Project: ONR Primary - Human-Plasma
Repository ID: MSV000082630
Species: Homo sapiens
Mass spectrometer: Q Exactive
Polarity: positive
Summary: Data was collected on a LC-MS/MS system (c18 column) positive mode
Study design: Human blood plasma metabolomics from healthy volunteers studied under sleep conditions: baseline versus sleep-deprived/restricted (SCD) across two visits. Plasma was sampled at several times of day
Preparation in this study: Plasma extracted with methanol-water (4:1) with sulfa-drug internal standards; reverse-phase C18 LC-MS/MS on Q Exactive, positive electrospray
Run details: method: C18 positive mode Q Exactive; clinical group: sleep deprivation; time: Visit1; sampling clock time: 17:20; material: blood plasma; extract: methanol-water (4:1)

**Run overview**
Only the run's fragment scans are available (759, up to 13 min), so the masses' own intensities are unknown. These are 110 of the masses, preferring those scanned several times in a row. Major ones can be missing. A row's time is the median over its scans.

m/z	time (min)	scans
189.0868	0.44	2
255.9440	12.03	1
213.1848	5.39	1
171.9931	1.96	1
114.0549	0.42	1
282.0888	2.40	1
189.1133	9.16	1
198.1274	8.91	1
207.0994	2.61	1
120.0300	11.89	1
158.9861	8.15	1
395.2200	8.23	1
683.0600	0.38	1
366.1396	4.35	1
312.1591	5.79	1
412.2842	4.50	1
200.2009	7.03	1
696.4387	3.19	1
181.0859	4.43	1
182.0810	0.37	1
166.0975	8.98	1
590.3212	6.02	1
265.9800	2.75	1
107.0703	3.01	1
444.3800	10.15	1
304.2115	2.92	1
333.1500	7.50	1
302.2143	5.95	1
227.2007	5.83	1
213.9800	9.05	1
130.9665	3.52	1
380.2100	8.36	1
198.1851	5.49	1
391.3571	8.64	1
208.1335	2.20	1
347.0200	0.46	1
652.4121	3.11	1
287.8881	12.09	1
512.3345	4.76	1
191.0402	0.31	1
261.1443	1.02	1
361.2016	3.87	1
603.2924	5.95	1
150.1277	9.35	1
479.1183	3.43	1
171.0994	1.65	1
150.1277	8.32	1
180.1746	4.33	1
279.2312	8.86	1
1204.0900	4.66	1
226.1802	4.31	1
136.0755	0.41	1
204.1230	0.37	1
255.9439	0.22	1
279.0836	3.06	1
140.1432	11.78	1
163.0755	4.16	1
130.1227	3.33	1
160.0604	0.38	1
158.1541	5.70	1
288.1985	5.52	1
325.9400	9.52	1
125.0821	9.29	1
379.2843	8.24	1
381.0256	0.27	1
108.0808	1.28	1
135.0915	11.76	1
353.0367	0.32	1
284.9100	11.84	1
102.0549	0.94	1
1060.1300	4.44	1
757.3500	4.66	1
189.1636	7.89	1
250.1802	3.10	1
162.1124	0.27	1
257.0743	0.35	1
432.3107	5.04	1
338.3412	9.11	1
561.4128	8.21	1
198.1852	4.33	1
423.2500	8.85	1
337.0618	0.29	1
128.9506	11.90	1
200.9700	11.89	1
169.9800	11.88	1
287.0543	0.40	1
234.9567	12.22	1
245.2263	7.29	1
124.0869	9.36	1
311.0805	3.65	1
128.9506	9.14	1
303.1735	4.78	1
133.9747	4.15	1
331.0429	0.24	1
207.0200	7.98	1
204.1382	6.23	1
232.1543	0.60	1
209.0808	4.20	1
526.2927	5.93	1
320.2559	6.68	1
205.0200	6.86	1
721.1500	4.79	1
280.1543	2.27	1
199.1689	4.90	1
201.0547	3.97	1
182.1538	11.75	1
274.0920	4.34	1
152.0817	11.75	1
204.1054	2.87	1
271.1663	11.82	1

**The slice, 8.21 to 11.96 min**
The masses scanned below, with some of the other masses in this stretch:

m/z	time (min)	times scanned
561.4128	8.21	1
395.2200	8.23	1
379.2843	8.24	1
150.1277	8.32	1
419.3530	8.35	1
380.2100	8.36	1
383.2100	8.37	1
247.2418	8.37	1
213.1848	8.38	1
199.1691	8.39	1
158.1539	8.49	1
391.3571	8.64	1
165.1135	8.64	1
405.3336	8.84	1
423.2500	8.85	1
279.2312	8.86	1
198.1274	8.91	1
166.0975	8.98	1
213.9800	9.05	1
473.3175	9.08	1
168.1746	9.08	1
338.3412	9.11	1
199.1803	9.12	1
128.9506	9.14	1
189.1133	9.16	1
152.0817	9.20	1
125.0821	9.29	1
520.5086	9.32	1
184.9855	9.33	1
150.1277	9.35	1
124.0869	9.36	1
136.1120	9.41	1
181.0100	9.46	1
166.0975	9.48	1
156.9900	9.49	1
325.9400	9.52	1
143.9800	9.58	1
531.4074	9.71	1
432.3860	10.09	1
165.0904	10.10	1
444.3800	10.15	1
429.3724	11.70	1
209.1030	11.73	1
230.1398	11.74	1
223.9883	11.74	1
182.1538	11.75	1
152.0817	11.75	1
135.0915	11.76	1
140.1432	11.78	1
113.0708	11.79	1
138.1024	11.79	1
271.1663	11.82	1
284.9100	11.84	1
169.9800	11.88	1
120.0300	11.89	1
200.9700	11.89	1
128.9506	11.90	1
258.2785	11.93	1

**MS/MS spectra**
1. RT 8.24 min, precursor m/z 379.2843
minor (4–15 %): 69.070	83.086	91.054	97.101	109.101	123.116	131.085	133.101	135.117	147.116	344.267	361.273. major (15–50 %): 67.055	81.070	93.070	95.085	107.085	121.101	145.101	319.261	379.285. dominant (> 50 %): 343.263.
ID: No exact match. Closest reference: cholic acid, CC(CCC(=O)O)C1CCC2C3C(O)CC4CC(O)CCC4(C)C3CC(O)C12C ([M+H-H2O]+ 391.2843), shifted by -12.0000 (-C). Ion formula C23H39O4+. The scaffold is a hypothesis.
Assigned peaks: 379.285 = precursor | 361.273 = C23H37O3+ (H2O lost) | 343.263 = C23H35O2+ (2 H2O lost) | 147.116 = C11H15+ | 145.101 = C11H13+ | 135.117 = C10H15+ | 133.101 = C10H13+ | 131.085 = C10H11+ | 123.116 = C9H15+ | 121.101 = C9H13+ | 109.101 = C8H13+ | 107.085 = C8H11+ | 97.101 = C7H13+ | 95.085 = C7H11+ | 93.070 = C7H9+ | 91.054 = C7H7+ | 83.086 = C6H11+ | 81.070 = C6H9+ | 69.070 = C5H9+ | 67.055 = C5H7+

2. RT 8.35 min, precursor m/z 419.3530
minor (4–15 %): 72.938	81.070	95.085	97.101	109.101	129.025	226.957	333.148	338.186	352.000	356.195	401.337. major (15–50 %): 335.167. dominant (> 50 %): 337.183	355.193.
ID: Low-mass fragments fit 109.101 C8H13+, 97.101 C7H13+, 95.085 C7H11+, 81.070 C6H9+.

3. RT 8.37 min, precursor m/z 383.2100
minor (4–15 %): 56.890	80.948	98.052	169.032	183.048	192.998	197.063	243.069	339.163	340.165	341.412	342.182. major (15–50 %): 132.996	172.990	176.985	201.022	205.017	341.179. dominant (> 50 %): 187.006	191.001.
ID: Formula candidates: C17H35O7S+, score 0.72. If right, neutral C17H34O7S, [M+H]+. If C17H35O7S+: assigned ions: 205.017 C7H9O5S+, 201.022 C8H9O4S+, 197.063 C10H13O2S+, 191.001 C6H7O5S+, 187.006 C7H7O4S+, 183.048 C9H11O2S+, 176.985 C5H5O5S+, 172.990 C6H5O4S+, 169.032 C8H9O2S+, 132.996 C4H5O3S+.

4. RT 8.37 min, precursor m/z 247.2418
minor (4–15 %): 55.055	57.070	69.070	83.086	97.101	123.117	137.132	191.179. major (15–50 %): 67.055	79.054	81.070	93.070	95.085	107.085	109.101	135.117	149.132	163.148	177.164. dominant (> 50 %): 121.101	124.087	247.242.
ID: The ion is C18H31+.
Assigned peaks: 247.242 = precursor | 191.179 = C14H23+ (C4H8 lost) | 177.164 = C13H21+ (C5H10 lost) | 163.148 = C12H19+ (C6H12 lost) | 149.132 = C11H17+ (C7H14 lost) | 137.132 = C10H17+ (C8H14 lost) | 135.117 = C10H15+ (C8H16 lost) | 123.117 = C9H15+ (C9H16 lost) | 121.101 = C9H13+ (C9H18 lost) | 109.101 = C8H13+ (C10H18 lost) | 107.085 = C8H11+ (C10H20 lost) | 97.101 = C7H13+ (C11H18 lost) | 95.085 = C7H11+ (C11H20 lost) | 93.070 = C7H9+ (C11H22 lost) | 83.086 = C6H11+ (C12H20 lost) | 81.070 = C6H9+ (C12H22 lost) | 79.054 = C6H7+ (C12H24 lost) | 69.070 = C5H9+ (C13H22 lost) | 67.055 = C5H7+ (C13H24 lost) | 57.070 = C4H9+ (C14H22 lost) | 55.055 = C4H7+ (C14H24 lost)

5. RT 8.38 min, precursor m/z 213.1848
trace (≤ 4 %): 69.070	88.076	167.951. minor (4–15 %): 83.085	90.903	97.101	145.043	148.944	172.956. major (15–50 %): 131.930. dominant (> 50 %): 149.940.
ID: Reads as inorganic or metal-containing ion.

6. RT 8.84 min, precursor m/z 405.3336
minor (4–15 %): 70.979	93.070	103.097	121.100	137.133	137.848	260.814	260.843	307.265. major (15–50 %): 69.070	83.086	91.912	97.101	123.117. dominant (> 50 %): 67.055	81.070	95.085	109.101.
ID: Low-mass fragments fit 137.133 C10H17+, 123.117 C9H15+, 109.101 C8H13+, 97.101 C7H13+, 95.085 C7H11+, 93.070 C7H9+, 83.086 C6H11+, 81.070 C6H9+, 69.070 C5H9+, 67.055 C5H7+. Formula candidates: C24H46NaO3+, score 0.15.

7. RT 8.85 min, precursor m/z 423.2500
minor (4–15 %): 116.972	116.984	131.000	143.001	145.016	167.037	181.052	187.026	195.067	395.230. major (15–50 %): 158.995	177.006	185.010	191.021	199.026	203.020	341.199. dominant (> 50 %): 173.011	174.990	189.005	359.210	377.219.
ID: Unknown.

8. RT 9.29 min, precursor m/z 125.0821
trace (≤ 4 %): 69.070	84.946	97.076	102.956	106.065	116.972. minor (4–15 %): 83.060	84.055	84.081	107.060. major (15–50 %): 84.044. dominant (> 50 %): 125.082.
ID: Low-mass fragments fit 84.081 C5H10N+, 84.055 C3H6N3+, 84.044 C4H6NO+, 83.060 C4H7N2+, 69.070 C5H9+. Possible markers: 84.081 (lysine or pipecolate immonium), 84.044 (glutamate or glutamine fragment).

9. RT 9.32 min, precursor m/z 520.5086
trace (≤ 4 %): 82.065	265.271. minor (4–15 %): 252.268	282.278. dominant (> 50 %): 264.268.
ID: [M+H-H2O]+ of Cer 18:1;O2/16:0, C34H67NO3 (rule-based lipid annotation).
Assigned peaks: 264.268 = C18H34N+ | 252.268 = C17H34N+

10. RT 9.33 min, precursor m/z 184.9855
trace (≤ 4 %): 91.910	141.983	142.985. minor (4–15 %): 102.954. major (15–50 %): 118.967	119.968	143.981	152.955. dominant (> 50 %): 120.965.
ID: Reads as inorganic or metal-containing ion.

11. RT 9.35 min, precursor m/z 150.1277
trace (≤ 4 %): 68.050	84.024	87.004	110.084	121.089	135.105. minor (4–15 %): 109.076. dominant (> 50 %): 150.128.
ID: The ion is C10H16N+.

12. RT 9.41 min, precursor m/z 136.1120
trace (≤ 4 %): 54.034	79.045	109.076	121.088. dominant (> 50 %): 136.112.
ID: The ion is C9H14N+.
Assigned peaks: 136.112 = precursor | 121.088 = C8H11N+• | 54.034 = C3H4N+ (C6H10 lost)

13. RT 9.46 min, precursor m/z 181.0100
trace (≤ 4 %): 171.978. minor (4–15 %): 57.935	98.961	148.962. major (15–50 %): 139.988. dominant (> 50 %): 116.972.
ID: Reads as inorganic or metal-containing ion.

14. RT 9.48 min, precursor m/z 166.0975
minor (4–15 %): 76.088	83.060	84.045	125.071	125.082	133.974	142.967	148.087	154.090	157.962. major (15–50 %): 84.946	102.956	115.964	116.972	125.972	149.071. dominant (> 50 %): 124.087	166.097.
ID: C8H12N3O+; most likely C8H11N3O as [M+H]+. No structure assigned. Much of the strong signal is not assigned to this ion.

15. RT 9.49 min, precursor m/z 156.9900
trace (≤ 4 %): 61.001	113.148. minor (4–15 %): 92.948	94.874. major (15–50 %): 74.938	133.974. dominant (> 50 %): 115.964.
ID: Reads as inorganic or metal-containing ion.

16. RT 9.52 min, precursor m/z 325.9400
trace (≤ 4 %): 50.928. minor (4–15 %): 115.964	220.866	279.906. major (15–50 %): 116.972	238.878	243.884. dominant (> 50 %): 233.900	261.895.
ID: Reads as inorganic or metal-containing ion.

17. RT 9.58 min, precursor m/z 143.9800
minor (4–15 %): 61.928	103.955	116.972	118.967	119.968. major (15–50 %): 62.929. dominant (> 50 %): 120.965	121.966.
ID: Reads as inorganic or metal-containing ion.

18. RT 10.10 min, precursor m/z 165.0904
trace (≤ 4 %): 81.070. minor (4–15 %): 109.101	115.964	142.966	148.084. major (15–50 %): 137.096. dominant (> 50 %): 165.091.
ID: Tentatively Duroquinone, CC1=C(C)C(=O)C(C)=C(C)C1=O (C10H12O2, [M+H]+).
Candidates for C10H12O2 [M+H]+, with the chance of each: Duroquinone, CC1=C(C)C(=O)C(C)=C(C)C1=O 59% | not listed 41%
Assigned peaks: 165.091 = precursor | 137.096 = C9H13O+ (CO lost) | 109.101 = C8H13+ (C2O2 lost) | 81.070 = C6H9+ (C4H4O2 lost)

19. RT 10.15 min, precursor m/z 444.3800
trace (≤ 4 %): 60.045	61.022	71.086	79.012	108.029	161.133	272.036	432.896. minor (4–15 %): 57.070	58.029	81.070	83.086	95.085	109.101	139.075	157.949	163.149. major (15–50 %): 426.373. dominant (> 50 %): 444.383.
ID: Low-mass fragments fit 163.149 C12H19+, 161.133 C12H17+, 109.101 C8H13+, 95.085 C7H11+, 83.086 C6H11+, 81.070 C6H9+, 71.086 C5H11+, 60.045 C2H6NO+, 58.029 C2H4NO+, 57.070 C4H9+.

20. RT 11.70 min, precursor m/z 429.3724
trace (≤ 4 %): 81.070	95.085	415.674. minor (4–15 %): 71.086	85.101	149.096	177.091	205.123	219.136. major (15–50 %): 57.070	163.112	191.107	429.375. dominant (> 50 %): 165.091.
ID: The ion is C29H49O2+.
Candidates, with the chance of each: Cc1c(C)c2c(c(C)c1O)C=CC(C)(CCCC(C)CCCC(C)CCCC(C)C)O2 as [M+H]+ 12% | Tocopherylquinone, CC1=C(C)C(=O)C(CCC(C)(O)CCCC(C)CCCC(C)CCCC(C)C)=C(C)C1=O as [M+H-H2O]+ 9% | Cc1c(C)c2c(c(C)c1O)CCC(C)(CCCC(C)CCCC(C)CCCC(C)(C)O)O2 as [M+H-H2O]+ 4% | 13-hydroxy-alpha-tocopherol, Cc1c(C)c2c(c(C)c1O)CCC(C)(CCCC(C)CCCC(C)CCCC(C)CO)O2 as [M+H-H2O]+ 3% | not listed 72%
Assigned peaks: 429.375 = precursor | 205.123 = C13H17O2+ | 191.107 = C12H15O2+ | 177.091 = C11H13O2+ | 165.091 = C10H13O2+ | 163.112 = C11H15O+ | 149.096 = C10H13O+ | 85.101 = C6H13+ | 71.086 = C5H11+ | 57.070 = C4H9+

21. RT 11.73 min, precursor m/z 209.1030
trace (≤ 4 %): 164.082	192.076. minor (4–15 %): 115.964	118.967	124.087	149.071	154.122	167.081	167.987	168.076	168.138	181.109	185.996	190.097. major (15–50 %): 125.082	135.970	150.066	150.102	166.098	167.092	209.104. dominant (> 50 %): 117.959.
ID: The ion is C9H13N4O2+.
Candidates for C9H12N4O2 [M+H]+, with the chance of each: N-(2-acetamido-6-methylpyrimidin-4-yl)acetamide, CC(=O)Nc1cc(C)nc(NC(C)=O)n1 10% | not listed 90%
Assigned peaks: 209.104 = precursor | 181.109 = C8H13N4O+ (CO lost) | 168.076 = C7H10N3O2+ (C2H3N lost) | 167.092 = C7H11N4O+ (C2H2O lost) | 167.081 = C8H11N2O2+ (CH2N2 lost) | 166.098 = C8H12N3O+ (HNCO lost) | 150.102 = C8H12N3+ (CHNO2 lost) | 150.066 = C7H8N3O+ (C2H5NO lost) | 149.071 = C8H9N2O+ (CH4N2O lost) | 125.082 = C5H9N4+ (C4H4O2 lost) | 124.087 = C6H10N3+ (C3H3NO2 lost)

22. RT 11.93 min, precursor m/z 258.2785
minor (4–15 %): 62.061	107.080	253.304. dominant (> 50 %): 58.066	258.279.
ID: The ion is C16H36NO+.
Assigned peaks: 258.279 = precursor | 62.061 = C2H8NO+ (C14H28 lost) | 58.066 = C3H8N+

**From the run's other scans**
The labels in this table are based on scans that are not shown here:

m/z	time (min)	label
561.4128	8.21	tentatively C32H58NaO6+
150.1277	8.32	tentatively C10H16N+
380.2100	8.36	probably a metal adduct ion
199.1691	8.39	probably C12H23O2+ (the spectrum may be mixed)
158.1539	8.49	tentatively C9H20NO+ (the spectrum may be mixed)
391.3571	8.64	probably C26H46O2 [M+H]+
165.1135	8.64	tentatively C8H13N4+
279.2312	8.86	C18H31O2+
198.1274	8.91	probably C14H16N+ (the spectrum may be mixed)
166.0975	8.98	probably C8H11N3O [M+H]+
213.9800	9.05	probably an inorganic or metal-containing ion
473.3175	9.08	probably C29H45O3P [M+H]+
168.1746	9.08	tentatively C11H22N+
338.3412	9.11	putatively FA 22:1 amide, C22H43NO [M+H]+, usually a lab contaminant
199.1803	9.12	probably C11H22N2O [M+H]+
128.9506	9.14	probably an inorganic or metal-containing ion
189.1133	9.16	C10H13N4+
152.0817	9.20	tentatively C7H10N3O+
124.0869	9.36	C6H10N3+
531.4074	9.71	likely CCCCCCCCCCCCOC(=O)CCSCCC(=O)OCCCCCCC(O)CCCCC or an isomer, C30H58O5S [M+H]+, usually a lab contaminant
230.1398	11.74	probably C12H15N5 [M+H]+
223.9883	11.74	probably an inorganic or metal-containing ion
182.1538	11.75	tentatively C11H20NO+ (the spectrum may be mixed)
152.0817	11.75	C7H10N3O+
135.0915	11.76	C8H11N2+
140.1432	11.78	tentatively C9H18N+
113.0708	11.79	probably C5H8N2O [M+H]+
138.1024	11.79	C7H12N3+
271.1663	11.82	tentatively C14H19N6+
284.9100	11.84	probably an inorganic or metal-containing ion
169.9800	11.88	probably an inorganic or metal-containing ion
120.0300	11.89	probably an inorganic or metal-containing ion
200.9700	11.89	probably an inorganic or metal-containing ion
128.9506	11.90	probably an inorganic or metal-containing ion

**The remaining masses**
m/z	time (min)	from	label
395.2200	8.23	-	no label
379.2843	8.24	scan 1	C23H39O4+
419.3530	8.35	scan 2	no label
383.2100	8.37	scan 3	no label
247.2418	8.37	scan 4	C18H31+
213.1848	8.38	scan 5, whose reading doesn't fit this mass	no label
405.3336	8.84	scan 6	no label
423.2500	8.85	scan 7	no label
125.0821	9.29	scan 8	no label
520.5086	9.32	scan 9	Cer 18:1;O2/16:0, C34H67NO3 [M+H-H2O]+
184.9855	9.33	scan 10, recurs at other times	probably an inorganic or metal-containing ion (perhaps background, or a peak's tail)
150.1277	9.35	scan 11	probably C10H16N+
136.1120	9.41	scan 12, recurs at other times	C9H14N+ (perhaps background, or a peak's tail)
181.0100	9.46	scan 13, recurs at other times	probably an inorganic or metal-containing ion (perhaps background, or a peak's tail)
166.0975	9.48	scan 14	probably C8H11N3O [M+H]+ (the spectrum may be mixed)
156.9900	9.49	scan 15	probably an inorganic or metal-containing ion
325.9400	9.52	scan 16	probably an inorganic or metal-containing ion
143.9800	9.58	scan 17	probably an inorganic or metal-containing ion
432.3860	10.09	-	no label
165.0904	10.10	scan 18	tentatively Duroquinone, C10H12O2 [M+H]+
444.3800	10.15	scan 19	no label
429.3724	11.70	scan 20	C29H49O2+
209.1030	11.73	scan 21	C9H13N4O2+
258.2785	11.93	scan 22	C16H36NO+